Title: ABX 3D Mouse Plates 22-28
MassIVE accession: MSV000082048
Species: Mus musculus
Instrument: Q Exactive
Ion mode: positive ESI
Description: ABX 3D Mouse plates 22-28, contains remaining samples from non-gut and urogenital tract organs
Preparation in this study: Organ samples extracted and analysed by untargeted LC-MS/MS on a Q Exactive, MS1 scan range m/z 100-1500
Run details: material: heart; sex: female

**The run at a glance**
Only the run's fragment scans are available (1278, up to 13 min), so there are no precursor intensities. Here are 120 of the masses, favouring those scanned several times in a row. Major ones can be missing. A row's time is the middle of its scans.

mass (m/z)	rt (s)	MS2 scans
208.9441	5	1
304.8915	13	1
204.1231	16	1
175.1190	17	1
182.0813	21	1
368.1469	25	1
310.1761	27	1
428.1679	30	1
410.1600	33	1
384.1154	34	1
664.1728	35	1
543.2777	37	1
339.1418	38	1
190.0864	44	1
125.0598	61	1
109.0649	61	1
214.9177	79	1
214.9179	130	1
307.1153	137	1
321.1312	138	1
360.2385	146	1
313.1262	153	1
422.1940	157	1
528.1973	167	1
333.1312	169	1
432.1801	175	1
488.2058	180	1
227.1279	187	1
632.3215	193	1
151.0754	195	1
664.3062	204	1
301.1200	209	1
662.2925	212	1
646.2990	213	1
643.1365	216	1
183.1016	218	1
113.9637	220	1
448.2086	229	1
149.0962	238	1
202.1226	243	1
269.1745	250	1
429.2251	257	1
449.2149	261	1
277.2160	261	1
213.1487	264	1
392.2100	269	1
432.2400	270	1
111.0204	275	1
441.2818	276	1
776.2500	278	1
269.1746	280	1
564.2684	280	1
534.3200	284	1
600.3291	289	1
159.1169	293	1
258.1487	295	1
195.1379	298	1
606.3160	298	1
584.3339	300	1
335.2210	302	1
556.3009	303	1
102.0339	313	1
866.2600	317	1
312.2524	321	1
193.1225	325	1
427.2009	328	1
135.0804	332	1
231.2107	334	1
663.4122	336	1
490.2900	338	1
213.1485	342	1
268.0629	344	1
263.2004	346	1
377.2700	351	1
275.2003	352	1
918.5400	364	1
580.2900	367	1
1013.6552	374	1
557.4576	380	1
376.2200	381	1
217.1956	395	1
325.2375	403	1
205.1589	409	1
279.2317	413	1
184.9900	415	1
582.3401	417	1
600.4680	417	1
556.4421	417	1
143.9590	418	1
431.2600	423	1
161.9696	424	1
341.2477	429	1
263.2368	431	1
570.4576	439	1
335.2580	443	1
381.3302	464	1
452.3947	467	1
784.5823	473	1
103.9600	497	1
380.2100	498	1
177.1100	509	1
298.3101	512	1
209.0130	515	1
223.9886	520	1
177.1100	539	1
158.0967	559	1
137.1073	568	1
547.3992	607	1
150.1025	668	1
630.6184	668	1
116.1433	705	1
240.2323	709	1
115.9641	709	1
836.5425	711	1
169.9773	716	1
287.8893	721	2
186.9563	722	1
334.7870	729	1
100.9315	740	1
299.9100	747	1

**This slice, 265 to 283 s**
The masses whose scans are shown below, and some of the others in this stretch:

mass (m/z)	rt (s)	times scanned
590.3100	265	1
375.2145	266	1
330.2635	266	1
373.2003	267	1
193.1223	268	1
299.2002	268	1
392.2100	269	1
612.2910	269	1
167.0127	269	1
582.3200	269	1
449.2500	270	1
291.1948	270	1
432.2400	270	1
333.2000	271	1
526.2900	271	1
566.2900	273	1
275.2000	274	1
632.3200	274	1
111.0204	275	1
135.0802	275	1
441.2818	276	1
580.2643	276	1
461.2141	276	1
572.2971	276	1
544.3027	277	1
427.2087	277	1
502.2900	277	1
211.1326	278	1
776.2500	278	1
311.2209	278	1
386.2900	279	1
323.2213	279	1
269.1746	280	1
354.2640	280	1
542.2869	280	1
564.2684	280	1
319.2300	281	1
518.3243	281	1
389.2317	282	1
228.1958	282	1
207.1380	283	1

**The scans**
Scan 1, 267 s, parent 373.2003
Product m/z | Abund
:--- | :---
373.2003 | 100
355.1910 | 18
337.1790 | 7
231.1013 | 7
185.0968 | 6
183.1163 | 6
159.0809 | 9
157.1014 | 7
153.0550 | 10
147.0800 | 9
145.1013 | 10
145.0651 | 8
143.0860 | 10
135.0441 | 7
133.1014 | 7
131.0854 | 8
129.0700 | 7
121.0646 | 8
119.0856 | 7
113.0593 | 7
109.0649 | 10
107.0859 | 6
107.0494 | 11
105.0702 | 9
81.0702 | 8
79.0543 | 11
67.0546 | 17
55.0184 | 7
Composition C22H29O5+; not identified further.
Peak assignments: 373.2003 = C22H29O5+ (precursor); 355.1910 = C22H27O4+ (H2O lost); 337.1790 = C22H25O3+ (2 H2O lost); 231.1013 = C14H15O3+ (C8H14O2 lost); 185.0968 = C13H13O+ (C9H16O4 lost); 183.1163 = C14H15+ (C8H14O5 lost); 159.0809 = C11H11O+; 157.1014 = C12H13+; 153.0550 = C8H9O3+; 147.0800 = C10H11O+; 145.1013 = C11H13+; 145.0651 = C10H9O+; 143.0860 = C11H11+; 135.0441 = C8H7O2+; 133.1014 = C10H13+; 131.0854 = C10H11+; 129.0700 = C10H9+; 121.0646 = C8H9O+; 119.0856 = C9H11+; 113.0593 = C6H9O2+; 109.0649 = C7H9O+; 107.0859 = C8H11+; 107.0494 = C7H7O+; 105.0702 = C8H9+; 81.0702 = C6H9+; 79.0543 = C6H7+; 67.0546 = C5H7+; 55.0184 = C3H3O+

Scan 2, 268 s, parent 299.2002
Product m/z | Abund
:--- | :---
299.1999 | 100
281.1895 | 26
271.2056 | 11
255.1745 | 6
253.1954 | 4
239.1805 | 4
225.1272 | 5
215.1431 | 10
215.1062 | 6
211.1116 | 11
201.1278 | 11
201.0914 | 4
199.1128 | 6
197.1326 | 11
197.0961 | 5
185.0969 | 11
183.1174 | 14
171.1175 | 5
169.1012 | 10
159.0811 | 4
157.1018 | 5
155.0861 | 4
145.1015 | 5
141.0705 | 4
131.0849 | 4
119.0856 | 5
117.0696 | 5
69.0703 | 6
Likely 15-deoxy-PGJ2, CCCCCC=CC=C1C(=O)C=CC1CC=CCCCC(=O)O or a close isomer (C20H28O3, [M+H-H2O]+).
Peak assignments: 299.1999 = C20H27O2+ (precursor); 281.1895 = C20H25O+ (H2O lost); 271.2056 = C19H27O+ (CO lost); 255.1745 = C18H23O+ (C2H4O lost); 253.1954 = C19H25+ (CH2O2 lost); 239.1805 = C18H23+ (C2H4O2 lost); 225.1272 = C16H17O+ (C4H10O lost); 215.1431 = C15H19O+ (C5H8O lost); 215.1062 = C14H15O2+ (C6H12 lost); 211.1116 = C15H15O+ (C5H12O lost); 201.1278 = C14H17O+ (C6H10O lost); 201.0914 = C13H13O2+ (C7H14 lost); 199.1128 = C14H15O+ (C6H12O lost); 197.1326 = C15H17+ (C5H10O2 lost); 197.0961 = C14H13O+ (C6H14O lost); 185.0969 = C13H13O+ (C7H14O lost); 183.1174 = C14H15+ (C6H12O2 lost); 171.1175 = C13H15+ (C7H12O2 lost); 169.1012 = C13H13+ (C7H14O2 lost); 159.0811 = C11H11O+ (C9H16O lost); 157.1018 = C12H13+ (C8H14O2 lost); 155.0861 = C12H11+ (C8H16O2 lost); 145.1015 = C11H13+ (C9H14O2 lost); 141.0705 = C11H9+ (C9H18O2 lost); 131.0849 = C10H11+ (C10H16O2 lost); 119.0856 = C9H11+ (C11H16O2 lost); 117.0696 = C9H9+ (C11H18O2 lost); 69.0703 = C5H9+
Structure candidates, most likely first: 15-deoxy-PGJ2, CCCCCC=CC=C1C(=O)C=CC1CC=CCCCC(=O)O as [M+H-H2O]+, p=0.34; Prostaglandin J2, CCCCCC(O)C=CC1C(=O)C=CC1CC=CCCCC(=O)O as [M+H-2H2O]+, p=0.17; CCCCCC=CC=C1C(=O)CC(O)C1CC=CCCCC(=O)O as [M+H-2H2O]+, p=0.07; 15-deoxy-Delta(12,14)-prostaglandin A2, CCCCCC=CC=C1C=CC(=O)C1CC=CCCCC(=O)O as [M+H-H2O]+, p=0.05; not listed, p=0.37

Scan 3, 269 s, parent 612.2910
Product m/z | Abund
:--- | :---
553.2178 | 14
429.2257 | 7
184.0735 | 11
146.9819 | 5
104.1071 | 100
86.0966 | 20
Ion formula probably C28H48NNaO10P+.
Peak assignments: 553.2178 = C25H39NaO10P+ (C3H9N lost); 146.9819 = C2H5NaO4P+; 104.1071 = C5H14NO+; 86.0966 = C5H12N+

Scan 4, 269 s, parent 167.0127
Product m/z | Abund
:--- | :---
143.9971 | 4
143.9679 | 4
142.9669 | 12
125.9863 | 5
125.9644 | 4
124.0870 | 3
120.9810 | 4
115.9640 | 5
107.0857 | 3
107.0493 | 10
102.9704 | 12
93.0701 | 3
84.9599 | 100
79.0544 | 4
Likely inorganic or metal-containing ion.

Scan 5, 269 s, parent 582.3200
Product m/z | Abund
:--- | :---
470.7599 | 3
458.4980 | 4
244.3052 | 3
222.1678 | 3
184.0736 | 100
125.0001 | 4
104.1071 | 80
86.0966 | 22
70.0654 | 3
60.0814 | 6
Ion formula probably C30H49NO8P+.
Peak assignments: 184.0736 = C5H15NO4P+; 125.0001 = C2H6O4P+; 104.1071 = C5H14NO+; 86.0966 = C5H12N+; 60.0814 = C3H10N+

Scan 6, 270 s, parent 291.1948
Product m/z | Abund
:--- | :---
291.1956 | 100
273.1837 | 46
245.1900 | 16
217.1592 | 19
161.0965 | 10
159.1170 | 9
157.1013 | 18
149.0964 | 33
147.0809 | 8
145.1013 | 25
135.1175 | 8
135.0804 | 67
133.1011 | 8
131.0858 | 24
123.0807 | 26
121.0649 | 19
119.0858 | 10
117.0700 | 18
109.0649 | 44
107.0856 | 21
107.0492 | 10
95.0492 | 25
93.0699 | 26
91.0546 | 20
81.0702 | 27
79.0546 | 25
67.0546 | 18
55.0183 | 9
Composition C18H27O3+; not identified further.
Peak assignments: 291.1956 = C18H27O3+ (precursor); 245.1900 = C17H25O+ (CH2O2 lost); 217.1592 = C15H21O+ (C3H6O2 lost); 161.0965 = C11H13O+ (C7H14O2 lost); 159.1170 = C12H15+ (C6H12O3 lost); 157.1013 = C12H13+ (C6H14O3 lost); 149.0964 = C10H13O+ (C8H14O2 lost); 147.0809 = C10H11O+ (C8H16O2 lost); 145.1013 = C11H13+ (C7H14O3 lost); 135.1175 = C10H15+ (C8H12O3 lost); 135.0804 = C9H11O+ (C9H16O2 lost); 133.1011 = C10H13+ (C8H14O3 lost); 131.0858 = C10H11+ (C8H16O3 lost); 123.0807 = C8H11O+ (C10H16O2 lost); 121.0649 = C8H9O+ (C10H18O2 lost); 119.0858 = C9H11+ (C9H16O3 lost); 117.0700 = C9H9+ (C9H18O3 lost); 109.0649 = C7H9O+ (C11H18O2 lost); 107.0856 = C8H11+ (C10H16O3 lost); 107.0492 = C7H7O+ (C11H20O2 lost); 95.0492 = C6H7O+ (C12H20O2 lost); 93.0699 = C7H9+ (C11H18O3 lost); 91.0546 = C7H7+; 81.0702 = C6H9+; 79.0546 = C6H7+; 67.0546 = C5H7+; 55.0183 = C3H3O+

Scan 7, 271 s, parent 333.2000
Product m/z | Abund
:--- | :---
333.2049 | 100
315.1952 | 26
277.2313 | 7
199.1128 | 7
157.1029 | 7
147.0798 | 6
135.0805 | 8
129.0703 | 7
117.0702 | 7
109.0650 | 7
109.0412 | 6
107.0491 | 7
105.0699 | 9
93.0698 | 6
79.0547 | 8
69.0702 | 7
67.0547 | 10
Low-mass fragments fit 135.0805 C9H11O+, 129.0703 C10H9+, 117.0702 C9H9+, 109.0650 C7H9O+, 107.0491 C7H7O+, 105.0699 C8H9+, 93.0698 C7H9+, 79.0547 C6H7+, 69.0702 C5H9+, 67.0547 C5H7+.

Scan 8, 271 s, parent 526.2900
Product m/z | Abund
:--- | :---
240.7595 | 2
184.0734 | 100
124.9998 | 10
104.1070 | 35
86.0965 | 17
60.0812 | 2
Low-mass fragments fit 104.1070 C5H14NO+, 86.0965 C5H12N+. Possible markers: 104.1070 (choline).

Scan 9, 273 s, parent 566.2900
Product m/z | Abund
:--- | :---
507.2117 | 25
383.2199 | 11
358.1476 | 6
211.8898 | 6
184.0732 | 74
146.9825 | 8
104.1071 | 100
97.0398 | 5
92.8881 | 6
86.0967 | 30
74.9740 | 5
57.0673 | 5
Low-mass fragments fit 104.1071 C5H14NO+, 97.0398 C4H5N2O+, 86.0967 C5H12N+. Possible markers: 104.1071 (choline).

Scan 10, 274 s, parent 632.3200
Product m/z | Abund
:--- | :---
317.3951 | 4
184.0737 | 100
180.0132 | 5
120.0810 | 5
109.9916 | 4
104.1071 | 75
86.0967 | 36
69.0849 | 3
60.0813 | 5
Ion formula probably C30H51NO11P+. This ion alone may not settle the call.
Peak assignments: 184.0737 = C5H15NO4P+; 180.0132 = C4H6NO7+; 120.0810 = C8H10N+; 104.1071 = C5H14NO+; 86.0967 = C5H12N+; 60.0813 = C3H10N+

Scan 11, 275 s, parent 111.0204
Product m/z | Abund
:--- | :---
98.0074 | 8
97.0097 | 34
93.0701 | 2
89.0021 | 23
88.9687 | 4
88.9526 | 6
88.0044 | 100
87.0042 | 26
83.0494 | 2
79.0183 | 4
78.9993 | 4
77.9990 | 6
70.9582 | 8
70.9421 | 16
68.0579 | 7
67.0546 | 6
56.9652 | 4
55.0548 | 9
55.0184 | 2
Unknown.

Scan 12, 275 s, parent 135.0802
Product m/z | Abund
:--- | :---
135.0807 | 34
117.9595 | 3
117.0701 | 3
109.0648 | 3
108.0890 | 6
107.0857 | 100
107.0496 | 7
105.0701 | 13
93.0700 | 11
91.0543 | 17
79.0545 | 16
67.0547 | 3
Composition C9H11O+; not identified further.
Peak assignments: 135.0807 = C9H11O+ (precursor); 107.0857 = C8H11+ (CO lost); 107.0496 = C7H7O+ (C2H4 lost); 105.0701 = C8H9+ (CH2O lost); 93.0700 = C7H9+ (C2H2O lost); 91.0543 = C7H7+ (C2H4O lost); 79.0545 = C6H7+ (C3H4O lost)

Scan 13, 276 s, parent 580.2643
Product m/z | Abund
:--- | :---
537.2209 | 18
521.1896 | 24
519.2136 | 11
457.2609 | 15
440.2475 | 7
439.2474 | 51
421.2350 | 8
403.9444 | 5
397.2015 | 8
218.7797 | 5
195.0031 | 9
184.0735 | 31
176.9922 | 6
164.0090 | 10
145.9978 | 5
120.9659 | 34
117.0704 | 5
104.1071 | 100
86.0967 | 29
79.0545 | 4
Losses from the precursor: C2H8NO4P to 439.2474. Low-mass fragments fit 117.0704 C9H9+, 104.1071 C5H14NO+, 86.0967 C5H12N+. Possible markers: 104.1071 (choline).

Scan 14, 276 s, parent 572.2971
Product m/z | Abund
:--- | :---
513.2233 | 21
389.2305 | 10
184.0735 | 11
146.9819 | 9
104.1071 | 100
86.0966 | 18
Ion formula probably C26H48NNaO9P+.
Peak assignments: 513.2233 = C23H39NaO9P+ (C3H9N lost); 146.9819 = C2H5NaO4P+; 104.1071 = C5H14NO+; 86.0966 = C5H12N+

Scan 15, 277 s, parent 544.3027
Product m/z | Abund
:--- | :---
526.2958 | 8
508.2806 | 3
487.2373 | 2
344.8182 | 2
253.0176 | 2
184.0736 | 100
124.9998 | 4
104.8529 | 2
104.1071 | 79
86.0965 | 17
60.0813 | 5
Low-mass fragments fit 104.1071 C5H14NO+, 86.0965 C5H12N+. Possible markers: 104.1071 (choline).

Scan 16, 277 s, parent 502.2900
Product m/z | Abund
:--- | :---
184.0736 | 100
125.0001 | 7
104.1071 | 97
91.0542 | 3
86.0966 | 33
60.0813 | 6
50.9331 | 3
Ion formula probably C25H45NO7P+.
Peak assignments: 184.0736 = C5H15NO4P+; 125.0001 = C2H6O4P+; 104.1071 = C5H14NO+; 86.0966 = C5H12N+; 60.0813 = C3H10N+

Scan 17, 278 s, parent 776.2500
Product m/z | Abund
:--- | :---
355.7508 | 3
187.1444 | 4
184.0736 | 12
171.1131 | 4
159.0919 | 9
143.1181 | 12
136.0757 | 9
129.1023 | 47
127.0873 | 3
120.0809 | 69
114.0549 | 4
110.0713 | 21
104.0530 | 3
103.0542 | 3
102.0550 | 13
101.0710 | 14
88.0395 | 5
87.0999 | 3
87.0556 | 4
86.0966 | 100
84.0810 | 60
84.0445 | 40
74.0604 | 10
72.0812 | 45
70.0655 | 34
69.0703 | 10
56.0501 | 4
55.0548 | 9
Low-mass fragments fit 159.0919 C10H11N2+, 143.1181 C7H15N2O+, 136.0757 C8H10NO+, 129.1023 C6H13N2O+, 120.0809 C8H10N+, 110.0713 C5H8N3+, 102.0550 C4H8NO2+, 101.0710 C4H9N2O+, 88.0395 C3H6NO2+, 86.0966 C5H12N+, 84.0810 C5H10N+, 84.0445 C4H6NO+, 74.0604 C3H8NO+, 72.0812 C4H10N+, 70.0655 C4H8N+, 69.0703 C5H9+, 55.0548 C4H7+. Possible markers: 120.0809 (phenylalanine immonium), 110.0713 (histidine immonium), 84.0810 (lysine or pipecolate immonium).

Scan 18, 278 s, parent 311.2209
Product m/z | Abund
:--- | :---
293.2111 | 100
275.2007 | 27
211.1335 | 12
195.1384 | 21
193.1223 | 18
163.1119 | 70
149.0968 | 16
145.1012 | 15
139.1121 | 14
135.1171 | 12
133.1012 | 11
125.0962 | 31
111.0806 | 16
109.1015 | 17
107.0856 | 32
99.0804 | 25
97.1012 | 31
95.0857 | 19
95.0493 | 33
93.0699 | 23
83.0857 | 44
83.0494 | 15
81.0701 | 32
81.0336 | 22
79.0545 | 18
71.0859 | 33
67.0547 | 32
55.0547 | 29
Composition C18H31O4+; not identified further.
Peak assignments: 293.2111 = C18H29O3+ (H2O lost); 275.2007 = C18H27O2+ (2 H2O lost); 211.1335 = C12H19O3+ (C6H12O lost); 195.1384 = C12H19O2+ (C6H12O2 lost); 193.1223 = C12H17O2+ (C6H14O2 lost); 163.1119 = C11H15O+ (C7H16O3 lost); 149.0968 = C10H13O+ (C8H18O3 lost); 145.1012 = C11H13+; 139.1121 = C9H15O+ (C9H16O3 lost); 135.1171 = C10H15+ (C8H16O4 lost); 133.1012 = C10H13+ (C8H18O4 lost); 125.0962 = C8H13O+ (C10H18O3 lost); 111.0806 = C7H11O+; 109.1015 = C8H13+; 107.0856 = C8H11+; 99.0804 = C6H11O+; 97.1012 = C7H13+; 95.0857 = C7H11+; 95.0493 = C6H7O+; 93.0699 = C7H9+; 83.0857 = C6H11+; 83.0494 = C5H7O+; 81.0701 = C6H9+; 81.0336 = C5H5O+; 79.0545 = C6H7+; 71.0859 = C5H11+; 67.0547 = C5H7+; 55.0547 = C4H7+

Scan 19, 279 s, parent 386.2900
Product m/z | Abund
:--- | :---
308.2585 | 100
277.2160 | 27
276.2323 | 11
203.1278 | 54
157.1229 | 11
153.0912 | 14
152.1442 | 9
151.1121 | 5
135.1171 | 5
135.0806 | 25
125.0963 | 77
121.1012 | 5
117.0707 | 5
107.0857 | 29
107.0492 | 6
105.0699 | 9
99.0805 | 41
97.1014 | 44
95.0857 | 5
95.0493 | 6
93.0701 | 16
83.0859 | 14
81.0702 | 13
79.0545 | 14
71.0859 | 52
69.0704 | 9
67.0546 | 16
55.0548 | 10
Precursor ion composition C21H40NO5+; no structure assigned.
Peak assignments: 308.2585 = C19H34NO2+ (C2H6O3 lost); 277.2160 = C18H29O2+; 276.2323 = C18H30NO+; 203.1278 = C10H19O4+ (C11H21NO lost); 157.1229 = C9H17O2+; 153.0912 = C9H13O2+; 152.1442 = C10H18N+; 151.1121 = C10H15O+; 135.1171 = C10H15+; 135.0806 = C9H11O+; 125.0963 = C8H13O+; 121.1012 = C9H13+; 117.0707 = C9H9+; 107.0857 = C8H11+; 107.0492 = C7H7O+; 105.0699 = C8H9+; 99.0805 = C6H11O+; 97.1014 = C7H13+; 95.0857 = C7H11+; 95.0493 = C6H7O+; 93.0701 = C7H9+; 83.0859 = C6H11+; 81.0702 = C6H9+; 79.0545 = C6H7+; 71.0859 = C5H11+; 69.0704 = C5H9+; 67.0546 = C5H7+; 55.0548 = C4H7+

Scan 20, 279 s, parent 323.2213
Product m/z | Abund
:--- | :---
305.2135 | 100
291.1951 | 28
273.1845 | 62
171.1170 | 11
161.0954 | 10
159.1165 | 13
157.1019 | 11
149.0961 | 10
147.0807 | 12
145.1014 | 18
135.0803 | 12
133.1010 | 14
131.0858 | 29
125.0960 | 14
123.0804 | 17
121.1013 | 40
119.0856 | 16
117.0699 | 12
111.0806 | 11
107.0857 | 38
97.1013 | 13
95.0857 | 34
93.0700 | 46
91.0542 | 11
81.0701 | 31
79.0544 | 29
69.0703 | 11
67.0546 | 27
Composition C19H31O4+; not identified further.
Peak assignments: 291.1951 = C18H27O3+ (CH4O lost); 273.1845 = C18H25O2+; 171.1170 = C13H15+; 161.0954 = C11H13O+ (C8H18O3 lost); 159.1165 = C12H15+ (C7H16O4 lost); 157.1019 = C12H13+; 149.0961 = C10H13O+ (C9H18O3 lost); 147.0807 = C10H11O+ (C9H20O3 lost); 145.1014 = C11H13+ (C8H18O4 lost); 135.0803 = C9H11O+ (C10H20O3 lost); 133.1010 = C10H13+ (C9H18O4 lost); 131.0858 = C10H11+ (C9H20O4 lost); 125.0960 = C8H13O+ (C11H18O3 lost); 123.0804 = C8H11O+; 121.1013 = C9H13+; 119.0856 = C9H11+; 117.0699 = C9H9+; 111.0806 = C7H11O+; 107.0857 = C8H11+; 97.1013 = C7H13+; 95.0857 = C7H11+; 93.0700 = C7H9+; 91.0542 = C7H7+; 81.0701 = C6H9+; 79.0544 = C6H7+; 69.0703 = C5H9+; 67.0546 = C5H7+

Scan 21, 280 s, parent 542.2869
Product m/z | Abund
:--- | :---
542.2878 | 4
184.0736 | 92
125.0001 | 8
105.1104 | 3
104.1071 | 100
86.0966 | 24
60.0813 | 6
Low-mass fragments fit 104.1071 C5H14NO+, 86.0966 C5H12N+, 60.0813 C3H10N+. Possible markers: 104.1071 (choline). Ranked ion formulas (unconfirmed): C27H45NO8P+, score 0.47.

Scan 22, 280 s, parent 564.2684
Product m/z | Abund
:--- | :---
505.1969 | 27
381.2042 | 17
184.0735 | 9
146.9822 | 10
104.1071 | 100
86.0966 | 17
Tentatively the lipid PC 16:0;O (C24H48NO9P, [M+K]+).
Peak assignments: 505.1969 = C21H39KO9P+ (C3H9N lost); 104.1071 = C5H14NO+; 86.0966 = C5H12N+

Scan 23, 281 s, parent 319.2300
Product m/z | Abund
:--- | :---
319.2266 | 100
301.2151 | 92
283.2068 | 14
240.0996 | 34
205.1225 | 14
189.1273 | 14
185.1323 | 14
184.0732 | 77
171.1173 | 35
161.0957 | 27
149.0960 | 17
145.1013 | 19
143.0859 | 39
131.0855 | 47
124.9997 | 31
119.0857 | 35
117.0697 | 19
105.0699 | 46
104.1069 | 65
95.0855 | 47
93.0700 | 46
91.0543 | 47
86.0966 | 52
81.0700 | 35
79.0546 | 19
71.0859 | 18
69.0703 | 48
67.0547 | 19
Low-mass fragments fit 119.0857 C9H11+, 117.0697 C9H9+, 105.0699 C8H9+, 104.1069 C5H14NO+, 95.0855 C7H11+, 93.0700 C7H9+, 91.0543 C7H7+, 86.0966 C5H12N+, 81.0700 C6H9+, 79.0546 C6H7+, 71.0859 C5H11+, 69.0703 C5H9+, 67.0547 C5H7+. Possible markers: 104.1069 (choline), 91.0543 (benzyl or tropylium).

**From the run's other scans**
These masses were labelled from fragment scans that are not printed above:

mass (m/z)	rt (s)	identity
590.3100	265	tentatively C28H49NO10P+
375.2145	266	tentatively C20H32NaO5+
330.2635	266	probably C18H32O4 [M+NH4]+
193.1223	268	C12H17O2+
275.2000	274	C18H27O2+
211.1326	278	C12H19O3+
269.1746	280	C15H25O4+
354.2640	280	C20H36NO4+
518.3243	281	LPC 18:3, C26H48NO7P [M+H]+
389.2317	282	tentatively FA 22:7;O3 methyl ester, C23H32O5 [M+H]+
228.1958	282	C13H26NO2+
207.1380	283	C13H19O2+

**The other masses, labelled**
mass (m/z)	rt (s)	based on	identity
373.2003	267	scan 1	C22H29O5+
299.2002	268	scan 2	likely 15-deoxy-PGJ2 or an isomer, C20H28O3 [M+H-H2O]+
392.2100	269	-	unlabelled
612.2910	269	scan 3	tentatively C28H48NNaO10P+
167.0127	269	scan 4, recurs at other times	probably an inorganic or metal-containing ion (perhaps background, or a peak's tail)
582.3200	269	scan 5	tentatively C30H49NO8P+
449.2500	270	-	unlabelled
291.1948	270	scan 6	C18H27O3+
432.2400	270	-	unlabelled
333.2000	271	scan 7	unlabelled
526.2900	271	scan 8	unlabelled
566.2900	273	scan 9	unlabelled
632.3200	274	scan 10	tentatively C30H51NO11P+
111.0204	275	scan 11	unlabelled
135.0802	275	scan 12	C9H11O+
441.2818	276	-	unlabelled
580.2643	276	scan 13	unlabelled
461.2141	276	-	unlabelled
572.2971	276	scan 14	tentatively C26H48NNaO9P+
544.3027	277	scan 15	unlabelled
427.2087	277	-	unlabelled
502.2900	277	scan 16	tentatively C25H45NO7P+
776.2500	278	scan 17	unlabelled
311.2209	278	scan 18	C18H31O4+
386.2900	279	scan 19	C21H40NO5+
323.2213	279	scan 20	C19H31O4+
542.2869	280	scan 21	unlabelled
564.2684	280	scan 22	tentatively PC 16:0;O, C24H48NO9P [M+K]+
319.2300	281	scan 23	unlabelled